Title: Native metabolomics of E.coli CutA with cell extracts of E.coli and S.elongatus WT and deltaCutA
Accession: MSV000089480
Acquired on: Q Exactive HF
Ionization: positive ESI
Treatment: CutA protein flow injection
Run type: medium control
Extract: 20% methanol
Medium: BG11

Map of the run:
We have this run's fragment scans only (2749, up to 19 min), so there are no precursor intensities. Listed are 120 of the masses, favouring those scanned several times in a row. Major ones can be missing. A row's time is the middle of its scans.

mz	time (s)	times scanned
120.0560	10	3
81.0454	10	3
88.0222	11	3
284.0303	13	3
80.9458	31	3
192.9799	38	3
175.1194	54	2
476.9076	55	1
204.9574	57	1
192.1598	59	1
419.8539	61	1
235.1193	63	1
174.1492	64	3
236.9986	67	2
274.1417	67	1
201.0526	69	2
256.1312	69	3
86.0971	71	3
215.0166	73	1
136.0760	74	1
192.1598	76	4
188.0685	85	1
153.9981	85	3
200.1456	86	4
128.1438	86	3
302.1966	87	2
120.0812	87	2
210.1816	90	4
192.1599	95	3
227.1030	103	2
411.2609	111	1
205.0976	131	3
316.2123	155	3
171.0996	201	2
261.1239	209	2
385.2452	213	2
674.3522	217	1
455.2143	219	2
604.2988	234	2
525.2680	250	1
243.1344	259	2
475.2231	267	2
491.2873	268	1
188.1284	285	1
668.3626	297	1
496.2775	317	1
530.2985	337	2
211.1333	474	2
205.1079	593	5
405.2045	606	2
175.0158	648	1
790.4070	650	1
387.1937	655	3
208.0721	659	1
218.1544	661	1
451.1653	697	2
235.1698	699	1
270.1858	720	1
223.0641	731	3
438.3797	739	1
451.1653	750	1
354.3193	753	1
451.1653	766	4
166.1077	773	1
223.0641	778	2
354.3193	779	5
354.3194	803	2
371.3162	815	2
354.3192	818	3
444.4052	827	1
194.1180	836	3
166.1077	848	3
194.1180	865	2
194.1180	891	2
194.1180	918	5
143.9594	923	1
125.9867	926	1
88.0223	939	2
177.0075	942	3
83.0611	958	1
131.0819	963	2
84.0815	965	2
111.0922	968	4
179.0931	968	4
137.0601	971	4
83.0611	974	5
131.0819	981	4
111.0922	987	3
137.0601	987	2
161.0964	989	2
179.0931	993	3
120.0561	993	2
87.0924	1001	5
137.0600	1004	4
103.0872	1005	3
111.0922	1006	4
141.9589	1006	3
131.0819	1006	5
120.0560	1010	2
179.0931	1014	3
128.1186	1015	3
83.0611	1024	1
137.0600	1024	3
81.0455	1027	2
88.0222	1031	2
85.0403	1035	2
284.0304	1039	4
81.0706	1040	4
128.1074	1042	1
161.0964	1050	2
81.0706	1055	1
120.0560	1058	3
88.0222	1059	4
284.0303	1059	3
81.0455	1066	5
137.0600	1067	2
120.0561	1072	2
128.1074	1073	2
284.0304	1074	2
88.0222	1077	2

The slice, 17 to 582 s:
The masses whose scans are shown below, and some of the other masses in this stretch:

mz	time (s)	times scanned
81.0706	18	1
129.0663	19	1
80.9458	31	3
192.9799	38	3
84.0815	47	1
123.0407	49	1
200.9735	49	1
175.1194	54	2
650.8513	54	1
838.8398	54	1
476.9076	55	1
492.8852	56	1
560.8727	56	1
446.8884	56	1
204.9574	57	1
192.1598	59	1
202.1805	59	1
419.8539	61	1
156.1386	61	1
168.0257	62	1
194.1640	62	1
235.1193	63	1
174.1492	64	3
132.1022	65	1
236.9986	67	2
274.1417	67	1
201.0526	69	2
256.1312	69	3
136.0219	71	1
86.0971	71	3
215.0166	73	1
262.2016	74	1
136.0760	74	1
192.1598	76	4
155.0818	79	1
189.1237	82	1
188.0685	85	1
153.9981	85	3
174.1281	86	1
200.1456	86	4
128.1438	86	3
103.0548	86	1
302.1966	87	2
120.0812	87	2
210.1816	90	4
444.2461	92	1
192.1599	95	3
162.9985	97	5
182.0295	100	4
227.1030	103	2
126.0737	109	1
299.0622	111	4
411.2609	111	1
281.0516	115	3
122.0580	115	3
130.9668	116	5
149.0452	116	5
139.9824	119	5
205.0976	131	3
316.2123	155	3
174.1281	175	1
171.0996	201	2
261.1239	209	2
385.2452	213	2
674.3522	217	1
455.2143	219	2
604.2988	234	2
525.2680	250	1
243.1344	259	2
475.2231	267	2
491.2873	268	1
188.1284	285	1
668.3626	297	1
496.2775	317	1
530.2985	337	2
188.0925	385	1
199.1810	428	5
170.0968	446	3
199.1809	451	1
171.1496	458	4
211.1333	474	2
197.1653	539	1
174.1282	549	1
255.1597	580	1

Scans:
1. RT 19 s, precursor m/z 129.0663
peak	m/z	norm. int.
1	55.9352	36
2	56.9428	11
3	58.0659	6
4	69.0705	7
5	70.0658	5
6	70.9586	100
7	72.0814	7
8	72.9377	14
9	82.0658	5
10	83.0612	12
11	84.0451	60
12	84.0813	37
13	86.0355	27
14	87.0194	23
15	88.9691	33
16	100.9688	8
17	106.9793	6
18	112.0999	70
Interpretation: Precursor loses C3H6 to 87.0194, CH3NO to 84.0451, CH2O2 to 83.0612. Best ion formula, uncertain: C5H9N2O2+. This spectrum alone may not be enough to confirm it. Some main peaks are unassigned, so the spectrum may be mixed.

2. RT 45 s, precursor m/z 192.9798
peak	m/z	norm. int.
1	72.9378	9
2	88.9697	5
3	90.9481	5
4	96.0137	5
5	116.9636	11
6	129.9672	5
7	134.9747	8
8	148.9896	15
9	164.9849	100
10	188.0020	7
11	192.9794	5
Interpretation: Reads as inorganic or metal-containing ion.

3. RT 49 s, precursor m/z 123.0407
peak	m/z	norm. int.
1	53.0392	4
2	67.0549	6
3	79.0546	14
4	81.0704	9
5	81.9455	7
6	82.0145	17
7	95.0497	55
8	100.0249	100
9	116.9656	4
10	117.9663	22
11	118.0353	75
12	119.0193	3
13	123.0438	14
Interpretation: Likely magnesium adduct ion: MgC4H7N2O+.

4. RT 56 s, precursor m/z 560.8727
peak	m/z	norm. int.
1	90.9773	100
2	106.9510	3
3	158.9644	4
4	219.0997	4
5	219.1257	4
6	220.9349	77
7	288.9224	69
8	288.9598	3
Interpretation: Reads as inorganic or metal-containing ion.

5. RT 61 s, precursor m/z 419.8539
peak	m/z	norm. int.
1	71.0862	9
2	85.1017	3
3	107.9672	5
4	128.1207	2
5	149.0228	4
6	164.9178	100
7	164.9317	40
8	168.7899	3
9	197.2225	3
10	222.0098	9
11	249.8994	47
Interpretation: Reads as inorganic or metal-containing ion.

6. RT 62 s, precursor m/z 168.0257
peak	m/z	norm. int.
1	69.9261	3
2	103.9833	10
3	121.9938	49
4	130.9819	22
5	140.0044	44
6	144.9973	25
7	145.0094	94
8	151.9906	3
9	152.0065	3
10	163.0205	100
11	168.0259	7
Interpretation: Likely magnesium adduct ion: MgC4H6N3O3+.

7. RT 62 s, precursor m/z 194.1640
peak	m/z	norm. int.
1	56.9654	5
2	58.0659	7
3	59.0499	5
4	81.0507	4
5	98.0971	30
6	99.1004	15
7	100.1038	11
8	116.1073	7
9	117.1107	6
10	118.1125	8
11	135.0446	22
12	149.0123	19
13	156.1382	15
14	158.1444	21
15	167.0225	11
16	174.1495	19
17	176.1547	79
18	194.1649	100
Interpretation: Precursor loses H2O to 176.1547. Fragments with one fitting formula: 98.0971 C6H12N+. No formula scored well. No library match.

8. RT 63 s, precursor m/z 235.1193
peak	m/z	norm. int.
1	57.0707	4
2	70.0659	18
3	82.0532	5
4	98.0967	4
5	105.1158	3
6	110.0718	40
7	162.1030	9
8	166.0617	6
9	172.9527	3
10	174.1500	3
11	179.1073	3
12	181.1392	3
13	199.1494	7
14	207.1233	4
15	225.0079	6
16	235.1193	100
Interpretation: Assigned product ions: 166.0617 C7H8N3O2+, 162.1030 C9H12N3+, 110.0718 C5H8N3+, 70.0659 C4H8N+. Likely Cyclo(his-pro), O=C1C(Cc2cnc[nH]2)N=C(O)C2CCCN12 (C11H14N4O2, [M+H]+). Likely class: Carboxylic acids and derivatives.
Ranked candidates for C11H14N4O2 [M+H]+: Cyclo(his-pro), O=C1C(Cc2cnc[nH]2)N=C(O)C2CCCN12 (82%); other (18%)

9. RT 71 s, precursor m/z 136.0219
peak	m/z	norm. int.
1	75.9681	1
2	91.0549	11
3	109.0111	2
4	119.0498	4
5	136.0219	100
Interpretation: Precursor loses HCN to 109.0111. Best ion formula, uncertain: C7H6NS+.

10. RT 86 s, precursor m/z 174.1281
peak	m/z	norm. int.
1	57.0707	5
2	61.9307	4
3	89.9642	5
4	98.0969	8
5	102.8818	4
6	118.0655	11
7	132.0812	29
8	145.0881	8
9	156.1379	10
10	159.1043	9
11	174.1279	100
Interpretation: Precursor loses C3H6 to 132.0812, C4H8 to 118.0655. Fragments: 132.0812 C9H10N+, 118.0655 C8H8N+, 98.0969 C6H12N+, 57.0707 C4H9+. Likely 2,2,4-Trimethyl-1,2-dihydroquinoline, CC1=CC(C)(C)Nc2ccccc21 or a close isomer (C12H15N, [M+H]+).
Ranked candidates for C12H15N [M+H]+: 2,2,4-Trimethyl-1,2-dihydroquinoline, CC1=CC(C)(C)Nc2ccccc21 (39%); other (61%)

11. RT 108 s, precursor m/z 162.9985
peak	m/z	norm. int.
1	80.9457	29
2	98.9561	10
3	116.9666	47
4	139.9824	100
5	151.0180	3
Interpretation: Reads as inorganic or metal-containing ion.

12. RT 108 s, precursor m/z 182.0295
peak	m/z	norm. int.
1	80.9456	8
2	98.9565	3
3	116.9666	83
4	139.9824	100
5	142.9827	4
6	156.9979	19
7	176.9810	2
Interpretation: Reads as inorganic or metal-containing ion.

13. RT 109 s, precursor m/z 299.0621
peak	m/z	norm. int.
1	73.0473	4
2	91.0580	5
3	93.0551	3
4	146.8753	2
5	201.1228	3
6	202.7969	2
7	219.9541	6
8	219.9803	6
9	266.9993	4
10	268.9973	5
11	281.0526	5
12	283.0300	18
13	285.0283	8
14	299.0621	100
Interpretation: Precursor loses H2O to 281.0526. Fragments with one fitting formula: 93.0551 C3H9O3+. No formula scored well. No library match.

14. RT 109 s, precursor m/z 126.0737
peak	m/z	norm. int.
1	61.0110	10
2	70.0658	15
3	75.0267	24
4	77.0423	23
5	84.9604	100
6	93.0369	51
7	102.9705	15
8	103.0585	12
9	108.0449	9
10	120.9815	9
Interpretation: No formula scored well. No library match.

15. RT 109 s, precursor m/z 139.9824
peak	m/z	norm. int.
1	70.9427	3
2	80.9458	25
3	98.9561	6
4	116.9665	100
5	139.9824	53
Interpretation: Reads as inorganic or metal-containing ion.

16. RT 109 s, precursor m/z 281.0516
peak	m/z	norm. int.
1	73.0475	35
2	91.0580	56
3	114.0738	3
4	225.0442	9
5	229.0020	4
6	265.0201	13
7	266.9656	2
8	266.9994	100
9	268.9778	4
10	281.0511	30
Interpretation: Reads as siloxane background ion.

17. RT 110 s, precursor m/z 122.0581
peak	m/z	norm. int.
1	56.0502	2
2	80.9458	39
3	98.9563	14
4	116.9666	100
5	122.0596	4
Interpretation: Reads as inorganic or metal-containing ion.

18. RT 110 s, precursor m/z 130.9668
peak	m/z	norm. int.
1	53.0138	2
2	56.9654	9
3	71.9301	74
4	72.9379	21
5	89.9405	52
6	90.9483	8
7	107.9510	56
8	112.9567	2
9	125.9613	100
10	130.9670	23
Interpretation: Reads as inorganic or metal-containing ion.

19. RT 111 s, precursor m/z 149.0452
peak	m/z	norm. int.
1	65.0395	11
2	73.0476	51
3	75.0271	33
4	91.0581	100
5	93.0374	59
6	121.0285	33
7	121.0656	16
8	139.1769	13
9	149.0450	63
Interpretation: No formula scored well. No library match.

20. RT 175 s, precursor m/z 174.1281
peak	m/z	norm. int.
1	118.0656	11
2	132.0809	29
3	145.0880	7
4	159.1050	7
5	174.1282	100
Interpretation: Precursor loses C3H6 to 132.0809, C4H8 to 118.0656. [M+H]+ of C12H15N; a weak lead is 2,2,4-Trimethyl-1,2-dihydroquinoline, CC1=CC(C)(C)Nc2ccccc21 or something close to it.
Ranked candidates for C12H15N [M+H]+: 2,2,4-Trimethyl-1,2-dihydroquinoline, CC1=CC(C)(C)Nc2ccccc21 (33%); other (67%)

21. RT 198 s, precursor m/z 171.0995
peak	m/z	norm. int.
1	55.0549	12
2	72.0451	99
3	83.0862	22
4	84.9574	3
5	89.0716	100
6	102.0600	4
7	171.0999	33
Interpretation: No formula scored well. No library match.

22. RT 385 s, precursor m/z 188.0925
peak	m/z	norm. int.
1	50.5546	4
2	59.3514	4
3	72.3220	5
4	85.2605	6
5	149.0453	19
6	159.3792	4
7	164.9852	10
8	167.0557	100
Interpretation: Reads as siloxane background ion.

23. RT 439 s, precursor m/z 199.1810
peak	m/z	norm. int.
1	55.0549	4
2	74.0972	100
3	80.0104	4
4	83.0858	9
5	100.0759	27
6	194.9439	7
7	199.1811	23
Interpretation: Fragments: 100.0759 C5H10NO+, 83.0858 C6H11+, 74.0972 C4H12N+. Likely formula C11H22N2O ([M+H]+, ion C11H23N2O+). Likely class: Organic carbonic acids and derivatives.
Ranked candidates for C11H22N2O [M+H]+: 3-cyclohexyl-1,1-diethylurea, CCN(CC)C(=O)NC1CCCCC1 (20%); other (80%)

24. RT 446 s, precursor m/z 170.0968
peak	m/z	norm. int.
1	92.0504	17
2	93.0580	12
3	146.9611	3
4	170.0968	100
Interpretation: Composition C12H12N+; not identified further.

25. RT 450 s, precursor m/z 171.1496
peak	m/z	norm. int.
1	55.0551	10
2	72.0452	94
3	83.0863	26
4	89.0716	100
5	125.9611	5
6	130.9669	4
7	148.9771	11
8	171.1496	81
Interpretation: Likely formula C9H18N2O ([M+H]+, ion C9H19N2O+).
Ranked candidates for C9H18N2O [M+H]+: 3-Cyclohexyl-1,1-dimethylurea, CN(C)C(=O)NC1CCCCC1 (28%); other (72%)

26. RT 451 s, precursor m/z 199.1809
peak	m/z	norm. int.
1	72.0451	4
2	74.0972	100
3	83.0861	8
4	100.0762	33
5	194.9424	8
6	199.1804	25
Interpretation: Likely formula C11H22N2O ([M+H]+, ion C11H23N2O+). Likely class: Organic carbonic acids and derivatives.
Ranked candidates for C11H22N2O [M+H]+: 3-cyclohexyl-1,1-diethylurea, CCN(CC)C(=O)NC1CCCCC1 (20%); other (80%)

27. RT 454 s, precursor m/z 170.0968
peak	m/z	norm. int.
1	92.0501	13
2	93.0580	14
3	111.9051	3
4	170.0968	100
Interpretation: Composition C12H12N+; not identified further.

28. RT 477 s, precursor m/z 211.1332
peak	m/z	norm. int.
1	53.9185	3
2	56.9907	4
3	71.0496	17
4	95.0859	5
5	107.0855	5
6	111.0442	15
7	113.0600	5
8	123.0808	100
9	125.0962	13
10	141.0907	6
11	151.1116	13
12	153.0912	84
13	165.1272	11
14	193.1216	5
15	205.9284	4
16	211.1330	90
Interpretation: Composition C12H19O3+; not identified further.

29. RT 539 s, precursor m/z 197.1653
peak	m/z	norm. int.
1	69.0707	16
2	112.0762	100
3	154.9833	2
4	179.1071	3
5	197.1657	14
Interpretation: Likely formula C11H20N2O ([M+H]+, ion C11H21N2O+).
Ranked candidates for C11H20N2O [M+H]+: di(piperidin-1-yl)methanone, O=C(N1CCCCC1)N1CCCCC1 (46%); other (54%)

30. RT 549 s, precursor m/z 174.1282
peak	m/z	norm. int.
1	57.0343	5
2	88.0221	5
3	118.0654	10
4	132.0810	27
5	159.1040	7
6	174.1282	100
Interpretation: Likely formula C12H15N ([M+H]+, ion C12H16N+).
Ranked candidates for C12H15N [M+H]+: 2,2,4-Trimethyl-1,2-dihydroquinoline, CC1=CC(C)(C)Nc2ccccc21 (44%); other (56%)

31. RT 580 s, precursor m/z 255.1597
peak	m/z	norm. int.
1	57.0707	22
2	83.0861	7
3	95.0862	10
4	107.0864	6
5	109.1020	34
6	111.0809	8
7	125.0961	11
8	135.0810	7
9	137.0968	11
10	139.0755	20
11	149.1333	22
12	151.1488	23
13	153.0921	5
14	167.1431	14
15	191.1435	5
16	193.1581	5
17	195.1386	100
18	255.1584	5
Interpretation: Fragments: 195.1386 C12H19O2+, 109.1020 C8H13+. Likely formula C14H22O4 ([M+H]+, ion C14H23O4+).

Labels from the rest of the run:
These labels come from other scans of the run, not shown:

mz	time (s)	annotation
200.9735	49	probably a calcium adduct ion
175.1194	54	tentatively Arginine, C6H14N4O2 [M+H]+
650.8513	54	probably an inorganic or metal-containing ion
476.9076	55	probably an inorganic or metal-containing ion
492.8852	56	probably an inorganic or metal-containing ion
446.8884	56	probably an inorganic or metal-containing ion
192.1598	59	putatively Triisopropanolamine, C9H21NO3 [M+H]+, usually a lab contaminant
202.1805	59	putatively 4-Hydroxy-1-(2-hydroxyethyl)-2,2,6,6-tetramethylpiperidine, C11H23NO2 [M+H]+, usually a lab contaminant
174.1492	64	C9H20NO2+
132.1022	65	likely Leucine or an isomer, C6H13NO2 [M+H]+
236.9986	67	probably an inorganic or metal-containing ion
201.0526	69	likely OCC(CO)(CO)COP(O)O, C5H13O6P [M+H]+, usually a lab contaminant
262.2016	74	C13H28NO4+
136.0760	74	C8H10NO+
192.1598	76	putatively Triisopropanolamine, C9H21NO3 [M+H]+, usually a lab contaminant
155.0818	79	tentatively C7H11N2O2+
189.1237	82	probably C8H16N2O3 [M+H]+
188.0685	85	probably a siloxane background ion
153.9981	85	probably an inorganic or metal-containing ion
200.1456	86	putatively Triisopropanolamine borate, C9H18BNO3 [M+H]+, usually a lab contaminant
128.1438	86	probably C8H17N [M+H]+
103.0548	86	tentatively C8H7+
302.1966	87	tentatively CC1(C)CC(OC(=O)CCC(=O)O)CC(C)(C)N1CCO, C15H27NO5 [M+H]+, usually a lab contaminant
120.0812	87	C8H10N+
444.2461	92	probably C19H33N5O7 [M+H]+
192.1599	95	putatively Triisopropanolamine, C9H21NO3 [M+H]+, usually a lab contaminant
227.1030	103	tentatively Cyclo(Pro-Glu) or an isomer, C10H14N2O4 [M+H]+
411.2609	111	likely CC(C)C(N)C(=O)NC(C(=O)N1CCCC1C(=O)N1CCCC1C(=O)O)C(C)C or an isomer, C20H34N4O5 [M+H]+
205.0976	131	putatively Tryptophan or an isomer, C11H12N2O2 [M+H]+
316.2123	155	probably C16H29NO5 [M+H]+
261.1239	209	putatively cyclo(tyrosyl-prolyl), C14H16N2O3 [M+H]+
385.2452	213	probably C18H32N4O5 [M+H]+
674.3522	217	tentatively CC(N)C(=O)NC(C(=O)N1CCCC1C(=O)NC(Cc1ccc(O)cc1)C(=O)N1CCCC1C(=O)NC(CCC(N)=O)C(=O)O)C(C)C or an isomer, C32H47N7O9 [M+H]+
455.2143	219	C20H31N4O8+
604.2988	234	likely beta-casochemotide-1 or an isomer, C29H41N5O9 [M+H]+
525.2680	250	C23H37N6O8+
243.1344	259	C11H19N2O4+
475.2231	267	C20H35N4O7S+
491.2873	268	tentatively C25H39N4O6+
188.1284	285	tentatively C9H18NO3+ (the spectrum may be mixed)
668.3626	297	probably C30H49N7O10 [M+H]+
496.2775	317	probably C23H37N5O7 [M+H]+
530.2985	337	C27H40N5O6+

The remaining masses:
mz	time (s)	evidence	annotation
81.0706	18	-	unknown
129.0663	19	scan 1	tentatively C5H9N2O2+ (the spectrum may be mixed)
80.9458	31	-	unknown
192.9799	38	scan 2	probably an inorganic or metal-containing ion
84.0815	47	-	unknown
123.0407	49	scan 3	probably a magnesium adduct ion
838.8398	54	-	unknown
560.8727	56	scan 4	probably an inorganic or metal-containing ion
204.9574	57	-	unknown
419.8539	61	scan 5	probably an inorganic or metal-containing ion
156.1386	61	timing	probably [M+H-2H2O]+ of the molecule that gives 192.1598 (putatively Triisopropanolamine), usually a lab contaminant
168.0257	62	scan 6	probably a magnesium adduct ion
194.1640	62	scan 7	unknown
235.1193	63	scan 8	likely Cyclo(his-pro), C11H14N4O2 [M+H]+
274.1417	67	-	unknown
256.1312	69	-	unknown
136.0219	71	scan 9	tentatively C7H6NS+
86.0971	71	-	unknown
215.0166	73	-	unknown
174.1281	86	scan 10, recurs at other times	likely 2,2,4-Trimethyl-1,2-dihydroquinoline or an isomer, C12H15N [M+H]+, usually a lab contaminant (perhaps background, or a peak's tail)
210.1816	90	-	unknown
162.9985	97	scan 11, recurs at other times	probably an inorganic or metal-containing ion (perhaps background, or a peak's tail)
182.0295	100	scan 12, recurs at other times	probably an inorganic or metal-containing ion (perhaps background, or a peak's tail)
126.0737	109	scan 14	unknown
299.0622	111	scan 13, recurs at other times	unknown (perhaps background, or a peak's tail)
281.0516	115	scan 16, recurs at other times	probably a siloxane background ion (perhaps background, or a peak's tail)
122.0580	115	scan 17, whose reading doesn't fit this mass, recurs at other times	unknown (perhaps background, or a peak's tail)
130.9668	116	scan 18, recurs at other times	probably an inorganic or metal-containing ion (perhaps background, or a peak's tail)
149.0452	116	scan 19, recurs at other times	unknown (perhaps background, or a peak's tail)
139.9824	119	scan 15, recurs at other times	probably an inorganic or metal-containing ion (perhaps background, or a peak's tail)
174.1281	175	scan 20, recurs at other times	tentatively 2,2,4-Trimethyl-1,2-dihydroquinoline or an isomer, C12H15N [M+H]+, usually a lab contaminant (perhaps background, or a peak's tail)
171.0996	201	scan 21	unknown
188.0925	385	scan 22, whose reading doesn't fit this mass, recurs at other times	unknown (perhaps background, or a peak's tail)
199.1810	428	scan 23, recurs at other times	probably C11H22N2O [M+H]+ (perhaps background, or a peak's tail)
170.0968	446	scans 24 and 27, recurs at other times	C12H12N+ (perhaps background, or a peak's tail)
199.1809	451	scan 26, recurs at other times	probably C11H22N2O [M+H]+ (perhaps background, or a peak's tail)
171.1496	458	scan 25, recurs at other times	probably C9H18N2O [M+H]+ (perhaps background, or a peak's tail)
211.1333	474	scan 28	C12H19O3+
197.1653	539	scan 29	probably C11H20N2O [M+H]+
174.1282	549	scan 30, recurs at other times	probably C12H15N [M+H]+ (perhaps background, or a peak's tail)
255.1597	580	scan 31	probably C14H22O4 [M+H]+

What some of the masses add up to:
- At 59 s, 2 masses probably come from one molecule, putatively Triisopropanolamine (C9H21NO3), usually a lab contaminant: 192.1598 [M+H]+ and 156.1386 [M+H-2H2O]+.